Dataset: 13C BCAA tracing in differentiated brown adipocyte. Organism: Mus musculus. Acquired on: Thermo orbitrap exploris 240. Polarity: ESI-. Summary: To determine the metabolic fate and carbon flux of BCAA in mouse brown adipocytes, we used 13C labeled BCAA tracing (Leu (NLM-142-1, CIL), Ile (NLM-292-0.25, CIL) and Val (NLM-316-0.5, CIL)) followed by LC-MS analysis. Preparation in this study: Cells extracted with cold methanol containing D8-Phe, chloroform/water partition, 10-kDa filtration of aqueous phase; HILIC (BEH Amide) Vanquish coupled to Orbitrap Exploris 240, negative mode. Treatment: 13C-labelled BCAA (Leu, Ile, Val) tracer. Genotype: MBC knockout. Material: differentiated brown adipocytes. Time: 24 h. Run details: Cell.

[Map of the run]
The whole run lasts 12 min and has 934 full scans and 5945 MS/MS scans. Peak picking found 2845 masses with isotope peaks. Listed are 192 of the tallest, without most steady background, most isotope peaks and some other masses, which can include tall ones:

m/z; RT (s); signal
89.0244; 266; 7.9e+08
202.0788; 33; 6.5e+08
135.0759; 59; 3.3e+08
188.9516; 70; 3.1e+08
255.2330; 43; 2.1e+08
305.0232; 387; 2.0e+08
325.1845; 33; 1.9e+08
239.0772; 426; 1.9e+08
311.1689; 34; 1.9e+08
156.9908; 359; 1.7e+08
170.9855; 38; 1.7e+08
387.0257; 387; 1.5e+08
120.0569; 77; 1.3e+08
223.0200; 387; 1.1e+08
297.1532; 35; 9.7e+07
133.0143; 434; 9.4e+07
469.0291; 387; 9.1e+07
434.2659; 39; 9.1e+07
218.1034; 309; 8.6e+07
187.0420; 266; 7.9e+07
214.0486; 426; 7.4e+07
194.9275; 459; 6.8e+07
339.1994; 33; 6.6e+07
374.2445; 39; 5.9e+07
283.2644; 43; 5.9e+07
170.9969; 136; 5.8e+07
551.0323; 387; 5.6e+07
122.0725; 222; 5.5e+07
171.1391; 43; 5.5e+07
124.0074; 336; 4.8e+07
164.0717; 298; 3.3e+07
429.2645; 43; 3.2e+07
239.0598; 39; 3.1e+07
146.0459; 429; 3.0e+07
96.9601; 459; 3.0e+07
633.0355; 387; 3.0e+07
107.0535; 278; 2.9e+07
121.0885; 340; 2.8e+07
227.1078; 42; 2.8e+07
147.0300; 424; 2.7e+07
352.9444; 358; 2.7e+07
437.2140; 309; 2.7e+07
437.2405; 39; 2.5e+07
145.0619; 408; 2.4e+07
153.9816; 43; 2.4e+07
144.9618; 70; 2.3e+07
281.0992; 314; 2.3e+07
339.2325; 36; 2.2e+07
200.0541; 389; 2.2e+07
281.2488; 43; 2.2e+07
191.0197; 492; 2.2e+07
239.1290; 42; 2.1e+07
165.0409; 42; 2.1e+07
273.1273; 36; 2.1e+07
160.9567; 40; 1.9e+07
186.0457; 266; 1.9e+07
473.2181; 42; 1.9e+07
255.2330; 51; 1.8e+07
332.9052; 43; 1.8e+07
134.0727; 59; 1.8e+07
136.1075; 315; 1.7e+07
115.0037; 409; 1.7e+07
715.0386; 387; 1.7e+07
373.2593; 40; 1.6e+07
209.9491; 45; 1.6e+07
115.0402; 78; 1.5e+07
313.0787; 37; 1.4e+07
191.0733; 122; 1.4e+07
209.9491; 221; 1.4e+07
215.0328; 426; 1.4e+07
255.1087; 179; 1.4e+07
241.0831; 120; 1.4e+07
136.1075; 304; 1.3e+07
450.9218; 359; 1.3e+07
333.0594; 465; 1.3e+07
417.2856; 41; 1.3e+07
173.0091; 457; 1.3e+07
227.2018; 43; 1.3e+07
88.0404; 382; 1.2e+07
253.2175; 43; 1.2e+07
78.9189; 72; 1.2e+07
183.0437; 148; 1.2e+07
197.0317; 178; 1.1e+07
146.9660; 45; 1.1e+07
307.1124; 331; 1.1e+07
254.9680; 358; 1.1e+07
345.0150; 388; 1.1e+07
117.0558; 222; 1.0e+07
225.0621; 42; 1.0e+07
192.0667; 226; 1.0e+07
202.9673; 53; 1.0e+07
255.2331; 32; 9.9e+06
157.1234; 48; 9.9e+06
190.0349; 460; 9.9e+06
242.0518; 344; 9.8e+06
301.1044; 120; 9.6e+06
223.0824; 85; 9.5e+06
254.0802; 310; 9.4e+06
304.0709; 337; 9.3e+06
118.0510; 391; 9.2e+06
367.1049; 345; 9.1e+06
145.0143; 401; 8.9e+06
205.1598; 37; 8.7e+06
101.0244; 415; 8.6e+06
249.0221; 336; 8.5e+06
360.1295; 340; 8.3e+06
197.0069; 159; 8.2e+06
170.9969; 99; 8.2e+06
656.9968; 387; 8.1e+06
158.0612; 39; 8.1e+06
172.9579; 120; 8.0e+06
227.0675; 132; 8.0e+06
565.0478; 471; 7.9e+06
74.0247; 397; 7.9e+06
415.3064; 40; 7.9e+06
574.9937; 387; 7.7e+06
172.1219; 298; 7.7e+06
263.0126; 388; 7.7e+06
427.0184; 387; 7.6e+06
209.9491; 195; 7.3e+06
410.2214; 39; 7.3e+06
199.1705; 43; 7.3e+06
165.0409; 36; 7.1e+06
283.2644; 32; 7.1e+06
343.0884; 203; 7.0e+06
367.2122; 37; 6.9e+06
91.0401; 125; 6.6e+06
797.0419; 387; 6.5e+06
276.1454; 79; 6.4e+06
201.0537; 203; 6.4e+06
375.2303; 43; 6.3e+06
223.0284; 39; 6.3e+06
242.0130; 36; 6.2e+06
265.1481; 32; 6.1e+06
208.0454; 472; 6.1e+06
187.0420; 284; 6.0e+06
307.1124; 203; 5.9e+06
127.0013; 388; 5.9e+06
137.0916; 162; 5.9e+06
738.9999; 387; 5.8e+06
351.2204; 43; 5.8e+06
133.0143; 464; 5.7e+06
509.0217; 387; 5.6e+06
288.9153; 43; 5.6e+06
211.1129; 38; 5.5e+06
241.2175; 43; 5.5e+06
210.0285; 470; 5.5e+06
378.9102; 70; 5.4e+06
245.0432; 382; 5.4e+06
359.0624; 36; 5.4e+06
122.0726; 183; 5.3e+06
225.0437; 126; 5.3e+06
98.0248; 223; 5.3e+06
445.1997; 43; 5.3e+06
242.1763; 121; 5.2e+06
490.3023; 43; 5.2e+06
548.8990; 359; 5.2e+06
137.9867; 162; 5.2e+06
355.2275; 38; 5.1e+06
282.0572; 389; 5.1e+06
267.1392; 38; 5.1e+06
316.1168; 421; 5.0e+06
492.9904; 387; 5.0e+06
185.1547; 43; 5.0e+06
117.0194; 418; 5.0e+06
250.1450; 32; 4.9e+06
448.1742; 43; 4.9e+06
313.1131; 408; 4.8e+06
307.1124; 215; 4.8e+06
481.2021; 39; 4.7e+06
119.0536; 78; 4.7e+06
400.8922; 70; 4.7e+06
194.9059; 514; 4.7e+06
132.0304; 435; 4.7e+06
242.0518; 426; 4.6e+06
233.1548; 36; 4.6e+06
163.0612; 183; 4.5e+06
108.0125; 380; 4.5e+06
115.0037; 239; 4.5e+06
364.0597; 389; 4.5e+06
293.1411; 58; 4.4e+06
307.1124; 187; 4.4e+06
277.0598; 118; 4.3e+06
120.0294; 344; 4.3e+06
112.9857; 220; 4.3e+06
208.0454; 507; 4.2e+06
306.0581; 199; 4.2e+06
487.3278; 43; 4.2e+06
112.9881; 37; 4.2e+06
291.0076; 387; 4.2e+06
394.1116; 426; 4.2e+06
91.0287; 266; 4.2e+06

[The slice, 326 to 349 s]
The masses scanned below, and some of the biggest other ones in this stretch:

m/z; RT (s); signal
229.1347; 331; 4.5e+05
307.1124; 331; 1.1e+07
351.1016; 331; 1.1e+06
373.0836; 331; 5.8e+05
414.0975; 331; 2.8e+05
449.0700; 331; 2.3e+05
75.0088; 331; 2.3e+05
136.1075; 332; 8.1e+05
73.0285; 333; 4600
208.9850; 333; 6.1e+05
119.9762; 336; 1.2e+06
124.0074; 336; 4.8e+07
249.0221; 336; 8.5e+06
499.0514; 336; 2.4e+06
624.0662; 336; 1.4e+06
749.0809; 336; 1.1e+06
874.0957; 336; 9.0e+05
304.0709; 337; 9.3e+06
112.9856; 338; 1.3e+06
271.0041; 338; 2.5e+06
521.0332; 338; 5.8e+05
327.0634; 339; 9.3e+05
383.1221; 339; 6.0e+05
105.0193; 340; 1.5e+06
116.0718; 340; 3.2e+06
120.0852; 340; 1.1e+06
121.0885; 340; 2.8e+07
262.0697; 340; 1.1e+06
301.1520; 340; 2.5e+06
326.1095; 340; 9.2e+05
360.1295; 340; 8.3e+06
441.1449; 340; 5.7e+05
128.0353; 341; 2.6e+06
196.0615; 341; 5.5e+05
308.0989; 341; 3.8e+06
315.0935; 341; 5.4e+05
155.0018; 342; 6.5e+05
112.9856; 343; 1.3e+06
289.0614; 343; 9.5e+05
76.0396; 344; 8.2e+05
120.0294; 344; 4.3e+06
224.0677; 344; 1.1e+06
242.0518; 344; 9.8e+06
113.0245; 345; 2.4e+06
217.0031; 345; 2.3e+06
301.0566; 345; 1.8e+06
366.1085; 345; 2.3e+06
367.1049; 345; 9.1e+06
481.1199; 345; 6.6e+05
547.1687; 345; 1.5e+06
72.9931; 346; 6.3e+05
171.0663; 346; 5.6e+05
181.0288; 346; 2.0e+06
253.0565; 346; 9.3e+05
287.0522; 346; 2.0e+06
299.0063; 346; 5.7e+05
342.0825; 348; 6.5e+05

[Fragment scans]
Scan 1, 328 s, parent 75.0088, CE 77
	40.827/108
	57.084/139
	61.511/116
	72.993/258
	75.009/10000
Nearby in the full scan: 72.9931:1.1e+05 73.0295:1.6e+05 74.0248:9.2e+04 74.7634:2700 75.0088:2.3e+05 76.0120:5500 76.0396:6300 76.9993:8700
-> Composition C2H3O3-; not identified further. This scan alone may not settle the call.

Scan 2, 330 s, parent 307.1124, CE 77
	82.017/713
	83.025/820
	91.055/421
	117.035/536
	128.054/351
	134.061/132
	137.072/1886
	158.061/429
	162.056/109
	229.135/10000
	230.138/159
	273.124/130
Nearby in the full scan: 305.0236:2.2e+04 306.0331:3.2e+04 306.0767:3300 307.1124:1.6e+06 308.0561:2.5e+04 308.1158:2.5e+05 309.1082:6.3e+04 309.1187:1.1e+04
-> Likely benzylpenilloic acid, CC1(C)SC(CNC(=O)Cc2ccccc2)NC1C(=O)O (C15H20N2O3S, [M-H]-).
Peak formulas, by exact mass: 83.025 = C3H3N2O- | 91.055 = C7H7- (piece *Cc1ccccc1) | 117.035 = C8H5O- (piece *C(=O)Cc1ccccc1) | 137.072 = C7H9N2O- | 158.061 = C10H8NO- | 229.135 = C14H17N2O-
Possible structures for C15H20N2O3S [M-H]- (probability): 73% benzylpenilloic acid, CC1(C)SC(CNC(=O)Cc2ccccc2)NC1C(=O)O | 27% none of these

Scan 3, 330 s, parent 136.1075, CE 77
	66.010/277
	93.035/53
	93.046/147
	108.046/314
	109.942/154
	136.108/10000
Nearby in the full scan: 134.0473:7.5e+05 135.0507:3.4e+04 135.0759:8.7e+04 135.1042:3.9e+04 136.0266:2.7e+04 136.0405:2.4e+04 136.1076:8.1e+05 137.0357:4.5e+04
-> No confident match or formula.

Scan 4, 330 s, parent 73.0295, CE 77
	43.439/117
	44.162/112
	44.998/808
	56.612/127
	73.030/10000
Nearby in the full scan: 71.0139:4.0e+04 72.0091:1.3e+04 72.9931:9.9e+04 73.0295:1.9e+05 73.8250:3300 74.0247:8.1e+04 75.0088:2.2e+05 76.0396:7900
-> Composition C3H5O2-; not identified further. This scan alone may not settle the call.
Peak formulas, by exact mass: 44.998 = CHO2- | 73.030 = C3H5O2- precursor
Possible structures (probability): 9% propionate, CCC(=O)O as [M-H]- | 5% Hydroxyacetone, CC(=O)CO as [M-H]- | 3% Methyl acetate, COC(C)=O as [M-H]- | 3% Glycerol, OCC(O)CO as [M-H-H2O]- | 80% none of these

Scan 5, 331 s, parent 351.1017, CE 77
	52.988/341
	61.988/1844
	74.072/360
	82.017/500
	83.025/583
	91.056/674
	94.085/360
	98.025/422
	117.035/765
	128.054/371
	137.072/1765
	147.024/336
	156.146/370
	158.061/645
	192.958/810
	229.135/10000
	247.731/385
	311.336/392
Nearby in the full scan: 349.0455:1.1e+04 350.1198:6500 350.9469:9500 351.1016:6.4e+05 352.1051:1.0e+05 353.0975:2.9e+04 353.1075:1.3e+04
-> Best ion formula, uncertain: C16H19N2O5S-. This ion alone may not settle the call.
Peak formulas, by exact mass: 83.025 = C3H3N2O- | 91.056 = C7H7- | 98.025 = C4H4NO2- | 117.035 = C8H5O- | 137.072 = C7H9N2O- | 158.061 = C10H8NO- | 229.135 = C14H17N2O-

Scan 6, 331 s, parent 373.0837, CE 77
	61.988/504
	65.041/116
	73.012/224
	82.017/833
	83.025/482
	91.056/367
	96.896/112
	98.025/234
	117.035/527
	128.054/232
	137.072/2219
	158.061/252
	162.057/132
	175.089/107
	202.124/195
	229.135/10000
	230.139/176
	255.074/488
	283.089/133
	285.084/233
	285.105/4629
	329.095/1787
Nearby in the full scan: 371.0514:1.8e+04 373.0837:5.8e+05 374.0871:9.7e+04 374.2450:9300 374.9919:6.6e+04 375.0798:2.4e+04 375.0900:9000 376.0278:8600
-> Elutes with scan 5, and together they fit one molecule, C16H20N2O5S, as [M-H]- there and [M+Na-2H]- here. So this ion is probably C16H18N2NaO5S-.
Peak formulas, by exact mass: 83.025 = C3H3N2O- | 117.035 = C8H5O- | 137.072 = C7H9N2O- | 229.135 = C14H17N2O- | 255.074 = C12H12N2NaO3- | 285.105 = C14H18N2NaOS- | 329.095 = C15H18N2NaO3S-

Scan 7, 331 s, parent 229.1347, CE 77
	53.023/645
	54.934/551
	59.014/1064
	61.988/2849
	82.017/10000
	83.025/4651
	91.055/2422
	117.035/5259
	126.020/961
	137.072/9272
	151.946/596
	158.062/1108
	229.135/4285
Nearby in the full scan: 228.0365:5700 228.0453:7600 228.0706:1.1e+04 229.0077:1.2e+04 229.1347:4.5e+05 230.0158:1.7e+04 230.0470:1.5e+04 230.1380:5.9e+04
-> Comes out with scan 2, which has this ion among its fragments, so it may be a piece broken off in the ion source. From this scan alone: Composition C14H17N2O-; not identified further.
Peak formulas, by exact mass: 82.017 = C3H2N2O-• | 83.025 = C3H3N2O- | 91.055 = C7H7- | 117.035 = C8H5O- | 137.072 = C7H9N2O- | 158.062 = C10H8NO- | 229.135 = C14H17N2O- precursor

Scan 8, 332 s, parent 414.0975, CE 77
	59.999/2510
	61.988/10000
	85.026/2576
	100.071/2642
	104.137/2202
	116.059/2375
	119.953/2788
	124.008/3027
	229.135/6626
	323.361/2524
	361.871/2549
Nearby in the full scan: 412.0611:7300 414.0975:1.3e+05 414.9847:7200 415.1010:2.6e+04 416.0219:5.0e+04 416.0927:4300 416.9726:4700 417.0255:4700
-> Elutes with scan 6, and together they fit one molecule, C16H20N2O5S, as [M+Na-2H]- there and [M+NO3]- here. Without that clue: Ranked ion formulas (unconfirmed): C16H20N3O8S-, score 0.44.

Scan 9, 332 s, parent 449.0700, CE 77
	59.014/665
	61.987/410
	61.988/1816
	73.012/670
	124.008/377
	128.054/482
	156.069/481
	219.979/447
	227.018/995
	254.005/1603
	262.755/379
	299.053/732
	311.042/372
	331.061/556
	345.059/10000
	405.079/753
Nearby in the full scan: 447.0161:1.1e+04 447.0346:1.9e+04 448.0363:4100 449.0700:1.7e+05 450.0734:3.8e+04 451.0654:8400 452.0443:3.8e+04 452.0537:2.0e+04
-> Low-mass fragments fit 59.014 C2H3O2-. Ranked ion formulas (unconfirmed): C16H21N2O9S2-, score 0.12.

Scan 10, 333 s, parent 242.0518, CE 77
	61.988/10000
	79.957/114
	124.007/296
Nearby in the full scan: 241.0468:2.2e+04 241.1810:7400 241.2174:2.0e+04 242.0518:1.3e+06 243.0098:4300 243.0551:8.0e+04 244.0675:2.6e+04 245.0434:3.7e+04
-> Best ion formula, uncertain: C6H12NO9-. This scan alone may not settle the call.

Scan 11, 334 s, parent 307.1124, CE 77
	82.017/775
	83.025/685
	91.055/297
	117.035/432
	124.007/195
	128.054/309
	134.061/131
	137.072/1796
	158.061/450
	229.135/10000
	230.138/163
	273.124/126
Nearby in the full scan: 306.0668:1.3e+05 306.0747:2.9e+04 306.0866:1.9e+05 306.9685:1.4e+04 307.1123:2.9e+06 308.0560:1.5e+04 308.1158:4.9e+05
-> Likely benzylpenilloic acid, CC1(C)SC(CNC(=O)Cc2ccccc2)NC1C(=O)O (C15H20N2O3S, [M-H]-). Class: Carboxylic acids and derivatives.
Peak formulas, by exact mass: 83.025 = C3H3N2O- | 117.035 = C8H5O- (piece *C(=O)Cc1ccccc1) | 137.072 = C7H9N2O- | 158.061 = C10H8NO- | 229.135 = C14H17N2O-
Possible structures for C15H20N2O3S [M-H]- (probability): 73% benzylpenilloic acid, CC1(C)SC(CNC(=O)Cc2ccccc2)NC1C(=O)O | 27% none of these

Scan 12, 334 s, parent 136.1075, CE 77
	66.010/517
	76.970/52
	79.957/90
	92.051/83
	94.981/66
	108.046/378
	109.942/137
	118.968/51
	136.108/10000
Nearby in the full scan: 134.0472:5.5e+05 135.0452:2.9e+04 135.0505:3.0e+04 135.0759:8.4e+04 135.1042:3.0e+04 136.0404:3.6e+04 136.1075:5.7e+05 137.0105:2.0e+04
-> Unknown.

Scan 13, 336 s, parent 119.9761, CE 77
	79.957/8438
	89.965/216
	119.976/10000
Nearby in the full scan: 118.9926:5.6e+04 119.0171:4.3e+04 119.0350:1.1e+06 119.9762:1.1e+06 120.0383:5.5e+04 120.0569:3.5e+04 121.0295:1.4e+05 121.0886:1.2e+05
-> Ion C2H2NO3S-, likely [M-H]- of C2H3NO3S; structure open.
Possible structures for C2H3NO3S [M-H]- (probability): 44% cyanomethanesulfonic acid, N#CCS(=O)(=O)O | 3% 1H-azirine-2-sulfonic acid, O=S(=O)(O)C1=CN1 | 53% none of these

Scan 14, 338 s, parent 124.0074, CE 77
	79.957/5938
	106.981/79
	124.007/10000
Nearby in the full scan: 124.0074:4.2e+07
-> C2H7NO3S, seen as [M-H]-; assigned to Taurine, NCCS(=O)(=O)O.
Possible structures for C2H7NO3S [M-H]- (probability): 97% Taurine, NCCS(=O)(=O)O | 3% none of these

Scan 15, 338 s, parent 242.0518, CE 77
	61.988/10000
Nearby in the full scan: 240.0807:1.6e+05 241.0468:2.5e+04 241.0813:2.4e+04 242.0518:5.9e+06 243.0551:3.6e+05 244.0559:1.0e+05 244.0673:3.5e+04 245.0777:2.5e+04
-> Best ion formula, uncertain: C6H12NO9-. This scan alone may not settle the call.

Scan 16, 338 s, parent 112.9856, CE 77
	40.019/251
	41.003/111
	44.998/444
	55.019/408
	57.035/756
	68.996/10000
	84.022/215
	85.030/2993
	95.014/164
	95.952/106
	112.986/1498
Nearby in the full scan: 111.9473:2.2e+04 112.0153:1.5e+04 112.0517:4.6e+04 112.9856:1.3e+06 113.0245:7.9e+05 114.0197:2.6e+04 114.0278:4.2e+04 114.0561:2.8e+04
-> Tentatively Trifluoroacetic acid, O=C(O)C(F)(F)F or a related isomer (C2HF3O2, [M-H]-).
Peak formulas, by exact mass: 68.996 = CF3- | 112.986 = C2F3O2- precursor
Possible structures for C2HF3O2 [M-H]- (probability): 47% Trifluoroacetic acid, O=C(O)C(F)(F)F | 53% none of these

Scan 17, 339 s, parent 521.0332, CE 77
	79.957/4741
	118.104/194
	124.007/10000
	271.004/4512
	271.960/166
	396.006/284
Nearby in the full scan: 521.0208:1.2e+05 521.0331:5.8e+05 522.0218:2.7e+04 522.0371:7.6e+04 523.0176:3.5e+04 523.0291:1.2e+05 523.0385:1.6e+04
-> Ranked ion formulas (unconfirmed): C21H17N2O10S2-, score 0.12.

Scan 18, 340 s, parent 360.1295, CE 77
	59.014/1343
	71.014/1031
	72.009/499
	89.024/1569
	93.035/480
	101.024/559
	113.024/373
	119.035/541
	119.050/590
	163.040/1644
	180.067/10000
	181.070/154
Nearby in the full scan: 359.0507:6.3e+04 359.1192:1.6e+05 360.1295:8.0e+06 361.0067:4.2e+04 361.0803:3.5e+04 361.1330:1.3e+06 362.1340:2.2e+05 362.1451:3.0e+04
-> Neutral losses: C6H12O6 to 180.067. Ranked ion formulas (unconfirmed): C15H22NO9-, score 0.89. If right, neutral C15H23NO9, [M-H]-. Under C15H22NO9-: fragments: 180.067 C9H10NO3-, 163.040 C9H7O3-, 119.050 C8H7O-, 119.035 C4H7O4-, 101.024 C4H5O3-, 93.035 C6H5O-, 89.024 C3H5O3-, 72.009 C2H2NO2-, 71.014 C3H3O2-, 59.014 C2H3O2-.

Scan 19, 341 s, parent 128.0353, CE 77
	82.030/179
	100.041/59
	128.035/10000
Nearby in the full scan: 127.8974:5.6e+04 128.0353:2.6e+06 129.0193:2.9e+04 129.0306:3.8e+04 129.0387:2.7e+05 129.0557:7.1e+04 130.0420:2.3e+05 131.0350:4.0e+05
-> Composition C5H6NO3-; not identified further. This scan alone may not settle the call.
Peak formulas, by exact mass: 82.030 = C4H4NO- | 100.041 = C4H6NO2- | 128.035 = C5H6NO3- precursor

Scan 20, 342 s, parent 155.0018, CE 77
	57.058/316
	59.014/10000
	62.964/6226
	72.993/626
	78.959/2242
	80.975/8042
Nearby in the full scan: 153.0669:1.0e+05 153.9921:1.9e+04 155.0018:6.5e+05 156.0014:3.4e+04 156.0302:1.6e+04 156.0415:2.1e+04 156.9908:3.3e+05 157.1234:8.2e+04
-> Likely inorganic or metal-containing ion.

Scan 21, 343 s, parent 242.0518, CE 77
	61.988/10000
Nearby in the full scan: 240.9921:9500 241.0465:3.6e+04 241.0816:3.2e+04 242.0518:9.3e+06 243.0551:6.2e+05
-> Best ion formula, uncertain: C6H12NO9-. This scan alone may not settle the call.

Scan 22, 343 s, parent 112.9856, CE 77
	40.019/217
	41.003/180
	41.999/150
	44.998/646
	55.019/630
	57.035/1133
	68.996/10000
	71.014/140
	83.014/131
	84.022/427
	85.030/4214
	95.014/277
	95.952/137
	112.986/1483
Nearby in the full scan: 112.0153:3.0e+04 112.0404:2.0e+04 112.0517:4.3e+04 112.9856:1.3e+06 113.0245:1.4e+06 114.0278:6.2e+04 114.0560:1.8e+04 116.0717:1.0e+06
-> Tentatively Trifluoroacetic acid, O=C(O)C(F)(F)F or a related isomer (C2HF3O2, [M-H]-). Class: Carboxylic acids and derivatives. The spectrum may be mixed.
Peak formulas, by exact mass: 68.996 = CF3- | 112.986 = C2F3O2- precursor
Possible structures for C2HF3O2 [M-H]- (probability): 48% Trifluoroacetic acid, O=C(O)C(F)(F)F | 52% none of these

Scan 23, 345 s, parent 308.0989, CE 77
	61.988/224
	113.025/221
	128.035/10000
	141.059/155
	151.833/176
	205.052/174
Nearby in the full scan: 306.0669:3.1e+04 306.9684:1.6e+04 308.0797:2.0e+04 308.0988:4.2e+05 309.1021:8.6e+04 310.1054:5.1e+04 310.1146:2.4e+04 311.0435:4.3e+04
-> Ion C11H18NO9-, likely [M-H]- of C11H19NO9; structure open. This scan alone may not settle the call.
Peak formulas, by exact mass: 128.035 = C5H6NO3-
Possible structures for C11H19NO9 [M-H]- (probability): 30% NC(CCC(=O)OC1OC(CO)C(O)C(O)C1O)C(=O)O | 3% NC(CCC(=O)O)C(=O)OCC(O)C(O)C(O)C(O)C=O | 67% none of these

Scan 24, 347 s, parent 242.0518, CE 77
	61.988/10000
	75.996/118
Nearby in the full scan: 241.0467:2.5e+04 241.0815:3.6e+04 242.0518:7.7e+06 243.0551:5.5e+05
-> Best ion formula, uncertain: C6H12NO9-. This scan alone may not settle the call.

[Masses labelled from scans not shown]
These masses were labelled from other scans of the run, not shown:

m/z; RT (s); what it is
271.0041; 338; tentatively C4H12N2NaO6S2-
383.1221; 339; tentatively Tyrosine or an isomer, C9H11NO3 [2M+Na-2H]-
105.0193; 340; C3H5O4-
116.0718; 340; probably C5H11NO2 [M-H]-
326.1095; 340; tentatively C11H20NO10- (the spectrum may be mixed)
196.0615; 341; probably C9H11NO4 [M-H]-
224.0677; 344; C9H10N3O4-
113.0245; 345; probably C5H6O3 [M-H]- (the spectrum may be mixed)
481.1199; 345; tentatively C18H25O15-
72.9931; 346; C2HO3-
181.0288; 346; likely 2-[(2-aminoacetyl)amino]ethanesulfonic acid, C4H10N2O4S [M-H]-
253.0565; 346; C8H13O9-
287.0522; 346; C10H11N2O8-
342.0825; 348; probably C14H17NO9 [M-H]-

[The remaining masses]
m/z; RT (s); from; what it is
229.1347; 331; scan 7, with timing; C14H17N2O-, probably an in-source fragment of the molecule that gives 307.1124 (likely benzylpenilloic acid)
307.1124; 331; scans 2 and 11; likely benzylpenilloic acid, C15H20N2O3S [M-H]-
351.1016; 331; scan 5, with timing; probably [M-H]- of the molecule that gives 373.0836 (C16H20N2O5S)
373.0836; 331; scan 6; probably C16H20N2O5S [M+Na-2H]-
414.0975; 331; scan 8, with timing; probably [M+NO3]- of the molecule that gives 373.0836 (C16H20N2O5S)
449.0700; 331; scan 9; no label
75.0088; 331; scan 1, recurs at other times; probably C2H3O3- (perhaps background, or a peak's tail)
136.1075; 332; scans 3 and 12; no label
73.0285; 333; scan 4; probably C3H5O2-
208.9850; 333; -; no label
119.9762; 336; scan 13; probably C2H3NO3S [M-H]-
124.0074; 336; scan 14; Taurine, C2H7NO3S [M-H]-
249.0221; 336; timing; probably [2M-H]- of the molecule that gives 124.0074 (Taurine)
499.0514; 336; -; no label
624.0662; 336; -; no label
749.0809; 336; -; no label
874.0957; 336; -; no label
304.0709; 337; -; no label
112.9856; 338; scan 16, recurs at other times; tentatively Trifluoroacetic acid or an isomer, C2HF3O2 [M-H]-, usually a lab contaminant (perhaps background, or a peak's tail)
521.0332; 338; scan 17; no label
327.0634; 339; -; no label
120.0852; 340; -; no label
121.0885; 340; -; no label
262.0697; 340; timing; probably [M-H+CH3COONa]- of the molecule that gives 383.1221 (tentatively Tyrosine or an isomer)
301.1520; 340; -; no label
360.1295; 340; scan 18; no label
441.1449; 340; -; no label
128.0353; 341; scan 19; probably C5H6NO3-
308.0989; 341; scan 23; probably C11H19NO9 [M-H]-
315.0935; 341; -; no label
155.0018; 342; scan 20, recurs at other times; probably an inorganic or metal-containing ion (perhaps background, or a peak's tail)
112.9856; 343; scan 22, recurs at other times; tentatively Trifluoroacetic acid or an isomer, C2HF3O2 [M-H]- (the spectrum may be mixed), usually a lab contaminant (perhaps background, or a peak's tail)
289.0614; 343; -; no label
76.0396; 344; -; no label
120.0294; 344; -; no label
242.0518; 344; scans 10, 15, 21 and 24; tentatively C6H12NO9-
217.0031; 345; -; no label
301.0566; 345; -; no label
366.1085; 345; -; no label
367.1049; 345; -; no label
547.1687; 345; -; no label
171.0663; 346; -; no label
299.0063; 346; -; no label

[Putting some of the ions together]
- At 331 s, 2 masses probably come from one molecule, likely benzylpenilloic acid (C15H20N2O3S): 307.1124 [M-H]- and 229.1347 fragment.
- At 331 s, 3 masses probably come from one molecule, C16H20N2O5S: 373.0836 [M+Na-2H]-, 351.1016 [M-H]- and 414.0975 [M+NO3]-.
- At 336 s, 2 masses probably come from one molecule, Taurine (C2H7NO3S): 124.0074 [M-H]- and 249.0221 [2M-H]-.
- At 339 s, 2 masses probably come from one molecule, tentatively Tyrosine or an isomer (C9H11NO3): 383.1221 [2M+Na-2H]- and 262.0697 [M-H+CH3COONa]-.